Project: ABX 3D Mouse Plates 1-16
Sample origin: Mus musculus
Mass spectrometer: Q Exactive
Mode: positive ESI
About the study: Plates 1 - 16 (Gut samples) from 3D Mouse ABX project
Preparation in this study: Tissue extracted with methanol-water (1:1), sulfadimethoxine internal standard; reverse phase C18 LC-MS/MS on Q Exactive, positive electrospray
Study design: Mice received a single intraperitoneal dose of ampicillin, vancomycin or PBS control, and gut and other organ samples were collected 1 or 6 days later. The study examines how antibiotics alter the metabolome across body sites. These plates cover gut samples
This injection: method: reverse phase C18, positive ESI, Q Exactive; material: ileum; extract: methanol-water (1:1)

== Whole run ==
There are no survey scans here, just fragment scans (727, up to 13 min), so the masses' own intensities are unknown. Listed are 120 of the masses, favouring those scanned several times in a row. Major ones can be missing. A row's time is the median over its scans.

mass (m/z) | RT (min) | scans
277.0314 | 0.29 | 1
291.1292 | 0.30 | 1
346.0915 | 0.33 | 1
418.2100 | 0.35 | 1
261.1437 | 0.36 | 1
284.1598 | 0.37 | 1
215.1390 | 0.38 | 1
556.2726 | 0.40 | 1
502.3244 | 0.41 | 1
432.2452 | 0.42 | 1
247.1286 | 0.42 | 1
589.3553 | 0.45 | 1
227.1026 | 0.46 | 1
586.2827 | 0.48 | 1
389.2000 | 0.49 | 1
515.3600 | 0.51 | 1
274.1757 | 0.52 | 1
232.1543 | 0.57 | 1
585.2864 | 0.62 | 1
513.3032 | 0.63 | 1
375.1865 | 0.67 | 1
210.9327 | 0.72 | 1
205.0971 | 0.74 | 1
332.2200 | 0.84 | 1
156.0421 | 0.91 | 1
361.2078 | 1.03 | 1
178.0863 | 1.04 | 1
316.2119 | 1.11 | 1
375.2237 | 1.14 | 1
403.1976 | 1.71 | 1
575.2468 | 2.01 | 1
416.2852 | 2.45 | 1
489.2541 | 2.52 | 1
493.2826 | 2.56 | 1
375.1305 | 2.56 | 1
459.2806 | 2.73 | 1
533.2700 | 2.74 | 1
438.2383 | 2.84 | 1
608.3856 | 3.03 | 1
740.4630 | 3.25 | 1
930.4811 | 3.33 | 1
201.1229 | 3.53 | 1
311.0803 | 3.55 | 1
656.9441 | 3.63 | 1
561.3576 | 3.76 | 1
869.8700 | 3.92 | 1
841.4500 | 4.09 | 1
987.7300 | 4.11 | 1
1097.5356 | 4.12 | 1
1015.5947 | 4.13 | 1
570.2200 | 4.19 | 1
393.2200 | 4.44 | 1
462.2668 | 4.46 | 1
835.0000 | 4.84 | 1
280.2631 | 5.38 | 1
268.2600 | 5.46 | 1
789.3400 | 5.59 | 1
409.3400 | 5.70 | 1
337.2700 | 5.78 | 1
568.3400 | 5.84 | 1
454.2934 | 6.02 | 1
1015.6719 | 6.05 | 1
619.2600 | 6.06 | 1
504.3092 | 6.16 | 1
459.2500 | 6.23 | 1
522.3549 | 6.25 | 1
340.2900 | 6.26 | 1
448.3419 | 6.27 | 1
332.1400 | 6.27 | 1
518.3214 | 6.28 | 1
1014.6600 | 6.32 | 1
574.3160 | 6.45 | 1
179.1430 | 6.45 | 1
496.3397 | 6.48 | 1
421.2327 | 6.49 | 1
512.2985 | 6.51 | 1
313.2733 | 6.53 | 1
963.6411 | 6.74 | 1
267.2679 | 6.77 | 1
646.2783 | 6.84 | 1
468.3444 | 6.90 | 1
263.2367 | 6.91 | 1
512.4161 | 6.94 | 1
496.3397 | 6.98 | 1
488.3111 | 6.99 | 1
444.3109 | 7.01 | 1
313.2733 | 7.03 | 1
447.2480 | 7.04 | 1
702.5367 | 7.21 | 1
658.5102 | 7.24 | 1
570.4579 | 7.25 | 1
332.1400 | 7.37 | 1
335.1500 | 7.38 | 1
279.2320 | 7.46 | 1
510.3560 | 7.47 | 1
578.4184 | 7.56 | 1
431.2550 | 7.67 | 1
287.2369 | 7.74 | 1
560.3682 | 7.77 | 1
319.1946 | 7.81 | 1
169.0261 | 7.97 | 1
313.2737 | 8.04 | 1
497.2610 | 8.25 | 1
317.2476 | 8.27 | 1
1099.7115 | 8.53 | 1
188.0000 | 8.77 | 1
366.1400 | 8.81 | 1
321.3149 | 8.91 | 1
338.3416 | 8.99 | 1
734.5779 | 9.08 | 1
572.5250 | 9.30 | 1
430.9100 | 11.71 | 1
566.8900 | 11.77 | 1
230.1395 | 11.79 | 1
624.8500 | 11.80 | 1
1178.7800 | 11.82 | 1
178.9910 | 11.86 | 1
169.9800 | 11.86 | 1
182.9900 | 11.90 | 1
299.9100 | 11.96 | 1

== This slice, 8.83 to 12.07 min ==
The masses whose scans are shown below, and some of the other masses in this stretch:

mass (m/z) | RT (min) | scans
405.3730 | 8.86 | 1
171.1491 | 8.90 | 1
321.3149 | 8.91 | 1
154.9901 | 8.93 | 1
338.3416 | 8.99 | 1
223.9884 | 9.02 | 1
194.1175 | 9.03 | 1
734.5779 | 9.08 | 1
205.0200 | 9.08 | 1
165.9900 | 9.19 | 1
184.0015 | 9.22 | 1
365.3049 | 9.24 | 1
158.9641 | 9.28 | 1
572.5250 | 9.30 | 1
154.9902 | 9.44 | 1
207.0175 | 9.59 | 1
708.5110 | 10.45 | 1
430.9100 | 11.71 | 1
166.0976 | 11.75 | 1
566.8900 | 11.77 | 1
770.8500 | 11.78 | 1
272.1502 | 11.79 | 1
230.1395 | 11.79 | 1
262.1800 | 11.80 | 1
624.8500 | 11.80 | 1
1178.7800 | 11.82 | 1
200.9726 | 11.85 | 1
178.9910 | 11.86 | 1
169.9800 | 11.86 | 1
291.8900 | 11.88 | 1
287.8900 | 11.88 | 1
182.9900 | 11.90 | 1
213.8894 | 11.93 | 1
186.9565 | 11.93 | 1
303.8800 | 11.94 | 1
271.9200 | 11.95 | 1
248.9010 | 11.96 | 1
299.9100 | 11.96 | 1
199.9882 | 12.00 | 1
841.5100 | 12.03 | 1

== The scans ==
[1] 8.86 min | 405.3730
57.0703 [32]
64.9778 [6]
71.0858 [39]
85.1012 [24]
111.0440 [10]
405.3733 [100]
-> Tentatively 5-henicosylbenzene-1,3-diol, CCCCCCCCCCCCCCCCCCCCCc1cc(O)cc(O)c1 or a related isomer (C27H48O2, [M+H]+). Class: Phenols.
Structure candidates for C27H48O2 [M+H]+, most likely first: 5-henicosylbenzene-1,3-diol, CCCCCCCCCCCCCCCCCCCCCc1cc(O)cc(O)c1: 45%; 4-henicosoxyphenol, CCCCCCCCCCCCCCCCCCCCCOc1ccc(O)cc1: 3%; something else: 52%
Assigned peaks: 57.0703 = C4H9+; 71.0858 = C5H11+; 85.1012 = C6H13+; 111.0440 = C6H7O2+; 405.3733 = precursor

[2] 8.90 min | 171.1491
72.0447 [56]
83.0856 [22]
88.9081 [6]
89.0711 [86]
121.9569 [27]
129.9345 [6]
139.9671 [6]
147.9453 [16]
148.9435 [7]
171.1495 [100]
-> [M+H]+ of C9H18N2O; best candidate, uncertain: 3-Cyclohexyl-1,1-dimethylurea, CN(C)C(=O)NC1CCCCC1.
Structure candidates for C9H18N2O [M+H]+, most likely first: 3-Cyclohexyl-1,1-dimethylurea, CN(C)C(=O)NC1CCCCC1: 51%; something else: 49%
Assigned peaks: 72.0447 = C3H6NO+ (C6H13N lost); 83.0856 = C6H11+ (C3H8N2O lost); 89.0711 = C3H9N2O+ (C6H10 lost); 171.1495 = precursor

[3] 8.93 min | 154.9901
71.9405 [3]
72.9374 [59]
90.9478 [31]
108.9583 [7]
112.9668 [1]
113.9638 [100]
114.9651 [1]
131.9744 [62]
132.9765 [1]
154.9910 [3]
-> Reads as inorganic or metal-containing ion.

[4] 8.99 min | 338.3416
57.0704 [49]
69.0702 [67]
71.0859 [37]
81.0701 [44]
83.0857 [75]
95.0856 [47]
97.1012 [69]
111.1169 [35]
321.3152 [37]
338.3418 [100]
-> C22H44NO+; most likely C22H43NO as [M+H]+. No structure assigned. Class: Fatty Acyls.
Assigned peaks: 57.0704 = C4H9+; 69.0702 = C5H9+; 71.0859 = C5H11+; 81.0701 = C6H9+; 83.0857 = C6H11+; 95.0856 = C7H11+; 97.1012 = C7H13+; 111.1169 = C8H15+; 321.3152 = C22H41O+ (NH3 lost); 338.3418 = precursor

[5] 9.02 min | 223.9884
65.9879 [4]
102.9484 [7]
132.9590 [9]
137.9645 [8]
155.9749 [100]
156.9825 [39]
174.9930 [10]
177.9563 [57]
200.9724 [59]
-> Reads as inorganic or metal-containing ion.

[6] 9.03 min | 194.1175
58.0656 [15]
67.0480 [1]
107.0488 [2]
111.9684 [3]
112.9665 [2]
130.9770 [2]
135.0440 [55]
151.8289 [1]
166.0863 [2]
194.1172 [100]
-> [M]+ of C11H16NO2; best candidate, uncertain: (4-carboxyphenyl)methyl-trimethylazanium, C[N+](C)(C)Cc1ccc(C(=O)O)cc1.
Structure candidates for C11H16NO2 [M]+, most likely first: (4-carboxyphenyl)methyl-trimethylazanium, C[N+](C)(C)Cc1ccc(C(=O)O)cc1: 58%; (3-carboxyphenyl)methyl-trimethylazanium, C[N+](C)(C)Cc1cccc(C(=O)O)c1: 6%; something else: 36%
Assigned peaks: 58.0656 = C3H8N+ (C8H8O2 lost); 135.0440 = C8H7O2+ (C3H9N lost); 166.0863 = C9H12NO2+ (C2H4 lost); 194.1172 = precursor

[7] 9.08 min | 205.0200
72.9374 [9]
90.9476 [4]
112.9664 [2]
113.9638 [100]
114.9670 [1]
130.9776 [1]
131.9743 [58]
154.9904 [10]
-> Reads as inorganic or metal-containing ion.

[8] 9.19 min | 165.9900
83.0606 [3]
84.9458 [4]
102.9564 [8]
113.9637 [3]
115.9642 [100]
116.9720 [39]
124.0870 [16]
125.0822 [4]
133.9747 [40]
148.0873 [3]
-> Reads as inorganic or metal-containing ion.

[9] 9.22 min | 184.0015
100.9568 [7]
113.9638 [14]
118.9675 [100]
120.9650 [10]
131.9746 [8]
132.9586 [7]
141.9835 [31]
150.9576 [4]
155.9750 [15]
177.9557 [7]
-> Reads as inorganic or metal-containing ion.

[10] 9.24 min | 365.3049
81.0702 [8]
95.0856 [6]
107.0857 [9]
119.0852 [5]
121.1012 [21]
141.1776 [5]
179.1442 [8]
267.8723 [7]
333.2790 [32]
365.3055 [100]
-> Tentatively CCCCCc1oc(CCCCCCCCCCC(=O)OC)c(C)c1C or a related isomer (C23H40O3, [M+H]+).
Assigned peaks: 81.0702 = C6H9+; 95.0856 = C7H11+; 107.0857 = C8H11+; 119.0852 = C9H11+; 121.1012 = C9H13+; 179.1442 = C12H19O+ (C11H22O2 lost); 333.2790 = C22H37O2+ (CH4O lost); 365.3055 = precursor

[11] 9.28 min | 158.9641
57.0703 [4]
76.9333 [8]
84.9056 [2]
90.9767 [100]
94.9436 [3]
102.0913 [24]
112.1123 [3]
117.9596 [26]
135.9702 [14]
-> Reads as salt cluster ion. This scan alone may not settle the call.

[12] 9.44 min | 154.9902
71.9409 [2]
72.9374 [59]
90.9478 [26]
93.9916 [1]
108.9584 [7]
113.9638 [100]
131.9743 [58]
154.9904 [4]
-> Reads as inorganic or metal-containing ion.

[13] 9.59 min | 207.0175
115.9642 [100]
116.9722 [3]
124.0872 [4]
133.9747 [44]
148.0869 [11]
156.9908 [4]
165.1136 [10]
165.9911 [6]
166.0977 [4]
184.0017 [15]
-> Reads as inorganic or metal-containing ion. This scan alone may not settle the call.

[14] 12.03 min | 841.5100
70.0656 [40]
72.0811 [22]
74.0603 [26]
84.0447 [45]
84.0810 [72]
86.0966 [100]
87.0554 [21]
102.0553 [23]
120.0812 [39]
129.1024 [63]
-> Small ions: 129.1024 C6H13N2O+, 120.0812 C8H10N+, 102.0553 C4H8NO2+, 87.0554 C3H7N2O+, 86.0966 C5H12N+, 84.0810 C5H10N+, 84.0447 C4H6NO+, 74.0603 C3H8NO+, 72.0811 C4H10N+, 70.0656 C4H8N+. Possible markers: 120.0812 (phenylalanine immonium), 86.0966 (leucine or isoleucine immonium), 84.0810 (lysine or pipecolate immonium).

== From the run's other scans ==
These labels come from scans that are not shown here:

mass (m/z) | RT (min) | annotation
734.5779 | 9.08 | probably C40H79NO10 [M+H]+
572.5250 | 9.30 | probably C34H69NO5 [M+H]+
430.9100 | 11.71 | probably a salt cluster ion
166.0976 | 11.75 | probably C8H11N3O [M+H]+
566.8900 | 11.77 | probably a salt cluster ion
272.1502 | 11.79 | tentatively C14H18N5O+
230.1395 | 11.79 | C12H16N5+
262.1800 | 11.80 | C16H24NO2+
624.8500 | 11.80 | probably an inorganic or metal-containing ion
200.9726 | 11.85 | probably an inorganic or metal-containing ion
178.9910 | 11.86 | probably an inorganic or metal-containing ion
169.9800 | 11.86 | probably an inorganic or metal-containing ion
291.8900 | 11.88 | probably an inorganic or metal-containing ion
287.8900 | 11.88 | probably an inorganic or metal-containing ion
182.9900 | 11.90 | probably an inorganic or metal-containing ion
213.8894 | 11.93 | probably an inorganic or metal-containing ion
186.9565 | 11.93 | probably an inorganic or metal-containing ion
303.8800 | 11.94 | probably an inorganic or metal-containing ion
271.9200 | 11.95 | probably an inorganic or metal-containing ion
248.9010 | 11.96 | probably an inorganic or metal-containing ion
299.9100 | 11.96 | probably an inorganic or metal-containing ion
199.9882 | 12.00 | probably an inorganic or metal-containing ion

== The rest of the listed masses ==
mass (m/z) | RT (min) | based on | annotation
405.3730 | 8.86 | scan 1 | tentatively 5-henicosylbenzene-1,3-diol or an isomer, C27H48O2 [M+H]+
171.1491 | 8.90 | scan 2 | tentatively 3-Cyclohexyl-1,1-dimethylurea, C9H18N2O [M+H]+
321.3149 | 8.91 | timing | probably [M+H-NH3]+ of the molecule that gives 338.3416 (C22H43NO)
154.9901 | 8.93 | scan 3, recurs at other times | probably an inorganic or metal-containing ion (perhaps background, or a peak's tail)
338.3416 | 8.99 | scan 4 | probably C22H43NO [M+H]+
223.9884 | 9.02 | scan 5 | probably an inorganic or metal-containing ion
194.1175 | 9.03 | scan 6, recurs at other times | tentatively (4-carboxyphenyl)methyl-trimethylazanium, C11H16NO2 [M]+, usually a lab contaminant (perhaps background, or a peak's tail)
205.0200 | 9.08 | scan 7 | probably an inorganic or metal-containing ion
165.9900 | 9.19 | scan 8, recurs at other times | probably an inorganic or metal-containing ion (perhaps background, or a peak's tail)
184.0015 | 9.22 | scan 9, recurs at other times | probably an inorganic or metal-containing ion (perhaps background, or a peak's tail)
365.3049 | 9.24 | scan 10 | tentatively CCCCCc1oc(CCCCCCCCCCC(=O)OC)c(C)c1C or an isomer, C23H40O3 [M+H]+
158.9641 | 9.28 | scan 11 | probably a salt cluster ion
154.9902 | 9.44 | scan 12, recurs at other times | probably an inorganic or metal-containing ion (perhaps background, or a peak's tail)
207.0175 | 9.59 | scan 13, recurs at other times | probably an inorganic or metal-containing ion (perhaps background, or a peak's tail)
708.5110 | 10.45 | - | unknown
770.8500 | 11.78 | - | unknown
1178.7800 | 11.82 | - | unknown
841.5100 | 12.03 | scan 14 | unknown

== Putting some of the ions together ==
- At 8.99 min, 2 masses probably come from one molecule, C22H43NO: 338.3416 [M+H]+ and 321.3149 [M+H-NH3]+.